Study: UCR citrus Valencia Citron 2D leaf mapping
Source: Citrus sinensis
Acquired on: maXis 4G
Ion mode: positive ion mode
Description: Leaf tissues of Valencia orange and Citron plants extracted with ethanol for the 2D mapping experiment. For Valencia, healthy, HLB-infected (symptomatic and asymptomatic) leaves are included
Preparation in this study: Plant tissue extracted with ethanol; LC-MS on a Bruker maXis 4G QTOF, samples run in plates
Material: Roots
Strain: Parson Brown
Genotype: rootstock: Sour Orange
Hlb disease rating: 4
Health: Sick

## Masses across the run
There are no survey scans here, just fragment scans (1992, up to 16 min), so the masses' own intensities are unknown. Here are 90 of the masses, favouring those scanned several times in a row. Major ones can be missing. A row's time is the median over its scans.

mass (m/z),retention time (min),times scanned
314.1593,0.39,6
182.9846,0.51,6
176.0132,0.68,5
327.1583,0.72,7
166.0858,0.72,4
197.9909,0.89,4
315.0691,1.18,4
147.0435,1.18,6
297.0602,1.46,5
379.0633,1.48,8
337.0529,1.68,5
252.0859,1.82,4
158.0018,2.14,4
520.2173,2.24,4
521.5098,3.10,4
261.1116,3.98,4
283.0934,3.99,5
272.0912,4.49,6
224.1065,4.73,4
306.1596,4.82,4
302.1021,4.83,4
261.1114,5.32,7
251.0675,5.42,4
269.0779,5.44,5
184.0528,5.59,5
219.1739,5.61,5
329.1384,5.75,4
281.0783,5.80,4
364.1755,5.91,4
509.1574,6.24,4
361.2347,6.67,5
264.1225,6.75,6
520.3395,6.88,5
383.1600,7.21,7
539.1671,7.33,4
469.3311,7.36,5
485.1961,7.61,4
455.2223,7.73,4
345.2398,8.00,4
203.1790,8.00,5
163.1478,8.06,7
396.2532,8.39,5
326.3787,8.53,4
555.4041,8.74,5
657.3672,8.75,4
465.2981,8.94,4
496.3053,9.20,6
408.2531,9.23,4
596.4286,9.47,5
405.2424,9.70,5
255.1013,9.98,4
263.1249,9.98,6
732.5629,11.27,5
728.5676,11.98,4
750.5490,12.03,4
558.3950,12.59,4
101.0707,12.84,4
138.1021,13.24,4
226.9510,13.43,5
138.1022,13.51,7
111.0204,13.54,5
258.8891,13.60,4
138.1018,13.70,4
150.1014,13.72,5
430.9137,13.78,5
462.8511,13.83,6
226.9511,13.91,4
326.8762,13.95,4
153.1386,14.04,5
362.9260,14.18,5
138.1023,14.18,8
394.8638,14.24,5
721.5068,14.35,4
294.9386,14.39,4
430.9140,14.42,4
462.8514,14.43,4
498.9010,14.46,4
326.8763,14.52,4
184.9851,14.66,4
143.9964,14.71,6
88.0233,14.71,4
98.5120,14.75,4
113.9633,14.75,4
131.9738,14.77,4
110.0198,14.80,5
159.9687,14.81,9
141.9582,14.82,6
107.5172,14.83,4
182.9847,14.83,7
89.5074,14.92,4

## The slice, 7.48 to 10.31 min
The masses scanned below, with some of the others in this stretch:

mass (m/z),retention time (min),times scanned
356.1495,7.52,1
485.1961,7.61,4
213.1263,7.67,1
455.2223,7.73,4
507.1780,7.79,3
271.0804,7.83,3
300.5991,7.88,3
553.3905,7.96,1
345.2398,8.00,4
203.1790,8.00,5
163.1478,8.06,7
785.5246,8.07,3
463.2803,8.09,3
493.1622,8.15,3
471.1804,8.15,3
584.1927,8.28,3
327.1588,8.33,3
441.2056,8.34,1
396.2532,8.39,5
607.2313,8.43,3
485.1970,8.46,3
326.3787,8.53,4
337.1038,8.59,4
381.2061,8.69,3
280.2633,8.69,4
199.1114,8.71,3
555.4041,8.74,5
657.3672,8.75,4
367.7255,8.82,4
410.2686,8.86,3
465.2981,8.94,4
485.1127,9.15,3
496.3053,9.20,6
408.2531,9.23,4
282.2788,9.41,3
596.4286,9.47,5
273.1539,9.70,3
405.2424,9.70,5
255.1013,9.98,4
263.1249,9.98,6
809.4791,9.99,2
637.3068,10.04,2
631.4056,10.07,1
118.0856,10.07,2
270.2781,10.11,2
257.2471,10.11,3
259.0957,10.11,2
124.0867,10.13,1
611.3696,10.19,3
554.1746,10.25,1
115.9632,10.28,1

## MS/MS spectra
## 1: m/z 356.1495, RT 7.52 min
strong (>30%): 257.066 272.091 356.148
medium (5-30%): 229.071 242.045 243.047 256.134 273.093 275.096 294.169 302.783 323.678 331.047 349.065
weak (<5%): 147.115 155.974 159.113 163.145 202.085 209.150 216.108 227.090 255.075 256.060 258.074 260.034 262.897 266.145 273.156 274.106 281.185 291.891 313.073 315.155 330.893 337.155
C20H22NO5+; most likely C20H21NO5 as [M+H]+. No structure assigned.
Assigned peaks:
  356.148 = C20H22NO5+ precursor
  272.091 = C15H14NO4+ (C5H8O lost)
  256.134 = C16H18NO2+
  242.045 = C13H8NO4+
  227.090 = C11H15O5+

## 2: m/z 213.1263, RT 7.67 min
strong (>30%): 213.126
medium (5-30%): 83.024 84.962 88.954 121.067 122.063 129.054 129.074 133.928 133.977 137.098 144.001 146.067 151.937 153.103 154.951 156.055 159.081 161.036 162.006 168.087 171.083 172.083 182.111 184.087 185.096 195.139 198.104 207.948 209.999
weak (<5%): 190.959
Best ion formula, uncertain: C15H17O+. This scan alone may not settle the call. Much of the strong signal is not assigned to this ion.

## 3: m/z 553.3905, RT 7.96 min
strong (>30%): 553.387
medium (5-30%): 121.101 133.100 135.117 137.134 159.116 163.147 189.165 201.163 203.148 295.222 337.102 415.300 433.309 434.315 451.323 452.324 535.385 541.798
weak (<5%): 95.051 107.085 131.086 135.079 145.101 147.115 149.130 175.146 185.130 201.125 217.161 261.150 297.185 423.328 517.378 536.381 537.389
Best ion formula, uncertain: C35H53O5+. This ion alone may not settle the call.
Assigned peaks:
  553.387 = C35H53O5+ precursor
  451.323 = C30H43O3+
  433.309 = C30H41O2+
  423.328 = C29H43O2+
  297.185 = C20H25O2+
  261.150 = C16H21O3+
  201.163 = C15H21+
  201.125 = C14H17O+
  189.165 = C14H21+
  163.147 = C12H19+
  159.116 = C12H15+
  145.101 = C11H13+
  135.117 = C10H15+
  135.079 = C9H11O+
  133.100 = C10H13+
  131.086 = C10H11+
  121.101 = C9H13+
  107.085 = C8H11+

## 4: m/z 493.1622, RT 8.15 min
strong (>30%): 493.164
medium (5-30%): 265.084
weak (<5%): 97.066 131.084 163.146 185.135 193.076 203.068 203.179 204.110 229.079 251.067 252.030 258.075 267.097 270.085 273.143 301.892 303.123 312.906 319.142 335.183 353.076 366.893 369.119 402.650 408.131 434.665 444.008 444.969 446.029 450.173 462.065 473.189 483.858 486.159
C29H26NaO6+; most likely C29H26O6 as [M+Na]+. No structure assigned. This scan alone may not settle the call.
Assigned peaks:
  493.164 = C29H26NaO6+ precursor
  353.076 = C21H14NaO4+
  303.123 = C17H19O5+
  267.097 = C15H16NaO3+
  97.066 = C6H9O+

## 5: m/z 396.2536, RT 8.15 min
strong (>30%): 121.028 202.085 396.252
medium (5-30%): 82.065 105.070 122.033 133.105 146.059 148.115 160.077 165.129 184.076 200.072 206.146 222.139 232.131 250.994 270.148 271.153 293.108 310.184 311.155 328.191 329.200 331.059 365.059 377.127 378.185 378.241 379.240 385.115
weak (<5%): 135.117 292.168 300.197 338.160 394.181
Best ion formula, uncertain: C25H34NO3+.
Candidates for C25H33NO3 [M+H]+, with the chance of each:
  Aurachin A, CC(C)=CCCC(C)=CCCC(C)(O)C1Cc2c(c(C)[n+]([O-])c3ccccc23)O1: 0.14
  N-(3-acetylphenyl)-4-decoxybenzamide, CCCCCCCCCCOc1ccc(C(=O)Nc2cccc(C(C)=O)c2)cc1: 0.05
  Aurachin H, CC(C)=CCCC(C)=CCCC(C)(O)C1Cc2c(c3ccccc3[n+]([O-])c2C)O1: 0.03
  other: 0.78
Assigned peaks:
  396.252 = C25H34NO3+ precursor
  378.241 = C25H32NO2+ (H2O lost)
  328.191 = C20H26NO3+ (C5H8 lost)
  300.197 = C19H26NO2+ (C6H8O lost)
  292.168 = C20H22NO+
  270.148 = C17H20NO2+
  232.131 = C14H18NO2+
  202.085 = C12H12NO2+
  200.072 = C12H10NO2+
  184.076 = C12H10NO+
  146.059 = C9H8NO+
  135.117 = C10H15+
  121.028 = C7H5O2+
  105.070 = C8H9+
  82.065 = C5H8N+

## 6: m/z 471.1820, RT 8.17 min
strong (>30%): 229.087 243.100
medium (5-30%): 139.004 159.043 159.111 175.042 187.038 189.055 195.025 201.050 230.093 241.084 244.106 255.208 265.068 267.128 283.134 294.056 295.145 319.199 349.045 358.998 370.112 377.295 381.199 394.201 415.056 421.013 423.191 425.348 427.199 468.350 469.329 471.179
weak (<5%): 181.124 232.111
Comes out with scan 4, and the two masses fit one molecule, C29H26O6, as [M+Na]+ there and [M+H]+ here. So this ion is probably C29H27O6+.
Assigned peaks:
  471.179 = C29H27O6+ precursor
  295.145 = C23H19+
  283.134 = C18H19O3+
  265.068 = C13H13O6+
  243.100 = C15H15O3+
  241.084 = C15H13O3+
  229.087 = C14H13O3+
  189.055 = C11H9O3+
  187.038 = C11H7O3+
  159.043 = C10H7O2+

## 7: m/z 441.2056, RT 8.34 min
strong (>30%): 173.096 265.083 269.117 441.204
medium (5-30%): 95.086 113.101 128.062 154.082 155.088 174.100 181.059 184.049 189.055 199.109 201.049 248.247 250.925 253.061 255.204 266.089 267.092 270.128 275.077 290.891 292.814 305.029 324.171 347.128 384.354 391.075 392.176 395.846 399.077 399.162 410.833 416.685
Fragments with one fitting formula: 95.086 C7H11+.

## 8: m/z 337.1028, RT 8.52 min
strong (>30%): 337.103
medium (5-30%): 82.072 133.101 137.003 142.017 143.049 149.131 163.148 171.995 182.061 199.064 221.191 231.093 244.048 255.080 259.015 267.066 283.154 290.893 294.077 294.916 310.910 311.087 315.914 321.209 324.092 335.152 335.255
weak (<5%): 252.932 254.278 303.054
Fragments with one fitting formula: 133.101 C10H13+.

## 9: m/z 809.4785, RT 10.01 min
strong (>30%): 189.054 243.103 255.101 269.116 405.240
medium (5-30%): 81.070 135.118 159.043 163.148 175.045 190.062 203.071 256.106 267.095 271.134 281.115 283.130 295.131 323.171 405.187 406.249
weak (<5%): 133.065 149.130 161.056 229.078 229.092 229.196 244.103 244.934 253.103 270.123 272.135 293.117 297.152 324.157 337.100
Possibly a dimer of the ion at 405.240. Fragments with one fitting formula: 163.148 C12H19+, 135.118 C10H15+, 81.070 C6H9+.

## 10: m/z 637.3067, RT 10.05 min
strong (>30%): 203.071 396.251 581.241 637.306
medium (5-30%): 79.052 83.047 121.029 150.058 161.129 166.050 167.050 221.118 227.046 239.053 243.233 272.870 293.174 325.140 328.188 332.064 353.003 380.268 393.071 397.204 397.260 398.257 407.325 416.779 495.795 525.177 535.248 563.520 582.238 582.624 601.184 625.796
Best ion formula, uncertain: C23H46N6NaO13+. This scan alone may not settle the call.
Candidates for C23H46N6O13 [M+Na]+, with the chance of each:
  Neomycin, NCC1OC(OC2C(CO)OC(OC3C(O)C(N)CC(N)C3OC3OC(CN)C(O)C(O)C3N)C2O)C(N)C(O)C1O: 0.18
  other: 0.82
Assigned peaks:
  637.306 = C23H46N6NaO13+ precursor
  581.241 = C19H38N6NaO13+ (C4H8 lost)
  525.177 = C15H30N6NaO13+
  396.251 = C20H34N3O5+
  393.071 = C11H18N2NaO12+
  243.233 = C15H31O2+
  221.118 = C13H17O3+
  203.071 = C12H11O3+
  167.050 = C12H7O+
  166.050 = C8H8NO3+
  121.029 = C7H5O2+
  83.047 = C3H8NaO+

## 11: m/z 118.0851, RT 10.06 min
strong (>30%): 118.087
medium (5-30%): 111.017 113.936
Best ion formula, uncertain: C5H12NO2+.

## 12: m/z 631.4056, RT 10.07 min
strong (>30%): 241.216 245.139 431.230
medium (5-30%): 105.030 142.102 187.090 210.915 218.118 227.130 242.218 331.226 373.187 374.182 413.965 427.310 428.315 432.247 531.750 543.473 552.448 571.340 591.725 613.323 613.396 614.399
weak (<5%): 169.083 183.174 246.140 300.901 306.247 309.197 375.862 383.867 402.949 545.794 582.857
C33H59O11+; most likely C33H58O11 as [M+H]+. No structure assigned. This ion alone may not settle the call.
Assigned peaks:
  613.396 = C33H57O10+ (H2O lost)
  431.230 = C21H35O9+
  373.187 = C18H29O8+
  331.226 = C21H31O3+
  245.139 = C12H21O5+
  241.216 = C15H29O2+
  183.174 = C12H23O+

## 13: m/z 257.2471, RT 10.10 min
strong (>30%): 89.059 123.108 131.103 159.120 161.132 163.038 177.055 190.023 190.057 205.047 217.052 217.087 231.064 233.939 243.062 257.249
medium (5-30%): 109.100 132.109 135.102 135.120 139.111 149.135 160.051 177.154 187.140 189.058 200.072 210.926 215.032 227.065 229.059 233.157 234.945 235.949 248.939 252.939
Best ion formula, uncertain: C16H33O2+. Much of the strong signal is not assigned to this ion.

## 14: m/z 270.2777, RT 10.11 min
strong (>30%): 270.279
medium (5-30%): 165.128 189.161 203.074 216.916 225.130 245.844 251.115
Best ion formula, uncertain: C17H36NO+. This scan alone may not settle the call.

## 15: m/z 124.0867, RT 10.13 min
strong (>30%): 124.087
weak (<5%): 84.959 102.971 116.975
Best ion formula, uncertain: C6H10N3+.

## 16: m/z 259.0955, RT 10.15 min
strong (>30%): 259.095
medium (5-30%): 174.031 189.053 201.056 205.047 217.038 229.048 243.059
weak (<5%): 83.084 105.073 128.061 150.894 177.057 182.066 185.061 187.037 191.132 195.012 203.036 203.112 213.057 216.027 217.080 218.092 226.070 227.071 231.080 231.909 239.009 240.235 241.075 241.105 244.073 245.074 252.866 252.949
Best ion formula, uncertain: C15H15O4+.

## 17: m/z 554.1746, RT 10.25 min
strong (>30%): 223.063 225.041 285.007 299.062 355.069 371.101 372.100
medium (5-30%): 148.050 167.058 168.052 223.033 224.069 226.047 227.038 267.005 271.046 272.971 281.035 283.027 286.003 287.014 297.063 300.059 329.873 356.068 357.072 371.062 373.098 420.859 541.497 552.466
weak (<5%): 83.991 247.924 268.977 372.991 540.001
Reads as siloxane background ion.

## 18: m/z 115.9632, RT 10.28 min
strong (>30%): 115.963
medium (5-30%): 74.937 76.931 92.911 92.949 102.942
Reads as inorganic or metal-containing ion. This scan alone may not settle the call.

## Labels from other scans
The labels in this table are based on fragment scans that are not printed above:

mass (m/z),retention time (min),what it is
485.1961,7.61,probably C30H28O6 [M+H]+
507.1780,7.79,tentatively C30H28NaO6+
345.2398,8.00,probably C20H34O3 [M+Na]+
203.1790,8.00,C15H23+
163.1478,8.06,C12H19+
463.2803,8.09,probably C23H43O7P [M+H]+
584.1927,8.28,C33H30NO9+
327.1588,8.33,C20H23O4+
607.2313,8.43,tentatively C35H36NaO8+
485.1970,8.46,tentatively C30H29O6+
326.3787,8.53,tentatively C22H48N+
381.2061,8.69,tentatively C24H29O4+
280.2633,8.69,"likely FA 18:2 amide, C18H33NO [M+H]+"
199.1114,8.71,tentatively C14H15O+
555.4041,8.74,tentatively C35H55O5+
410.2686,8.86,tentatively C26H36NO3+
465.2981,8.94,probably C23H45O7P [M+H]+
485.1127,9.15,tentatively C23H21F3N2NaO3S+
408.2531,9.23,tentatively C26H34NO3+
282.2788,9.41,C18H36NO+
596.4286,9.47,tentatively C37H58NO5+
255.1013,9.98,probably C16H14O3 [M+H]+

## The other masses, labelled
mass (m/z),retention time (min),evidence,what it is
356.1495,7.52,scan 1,probably C20H21NO5 [M+H]+
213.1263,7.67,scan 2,tentatively C15H17O+ (the spectrum may be mixed)
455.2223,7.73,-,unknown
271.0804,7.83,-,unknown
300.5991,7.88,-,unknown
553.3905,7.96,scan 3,tentatively C35H53O5+
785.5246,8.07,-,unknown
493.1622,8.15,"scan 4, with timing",probably [M+Na]+ of the molecule that gives 471.1804 (C29H26O6)
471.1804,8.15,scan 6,probably C29H26O6 [M+H]+
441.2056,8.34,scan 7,unknown
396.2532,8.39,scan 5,tentatively C25H34NO3+
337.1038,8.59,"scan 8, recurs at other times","unknown (perhaps background, or a peak's tail)"
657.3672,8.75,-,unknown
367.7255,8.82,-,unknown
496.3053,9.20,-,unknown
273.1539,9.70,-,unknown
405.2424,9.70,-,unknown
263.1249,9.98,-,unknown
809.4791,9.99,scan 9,unknown
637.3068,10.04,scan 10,tentatively C23H46N6NaO13+
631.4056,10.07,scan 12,probably C33H58O11 [M+H]+
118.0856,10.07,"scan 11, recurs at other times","tentatively C5H12NO2+ (perhaps background, or a peak's tail)"
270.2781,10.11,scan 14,tentatively C17H36NO+
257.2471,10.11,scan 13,tentatively C16H33O2+ (the spectrum may be mixed)
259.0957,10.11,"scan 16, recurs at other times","tentatively C15H15O4+ (perhaps background, or a peak's tail)"
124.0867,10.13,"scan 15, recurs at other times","tentatively C6H10N3+ (perhaps background, or a peak's tail)"
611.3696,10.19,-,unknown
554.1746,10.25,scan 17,probably a siloxane background ion
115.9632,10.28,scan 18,probably an inorganic or metal-containing ion

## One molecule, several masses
- At 8.15 min, 2 masses probably come from one molecule, C29H26O6: 471.1804 [M+H]+ and 493.1622 [M+Na]+.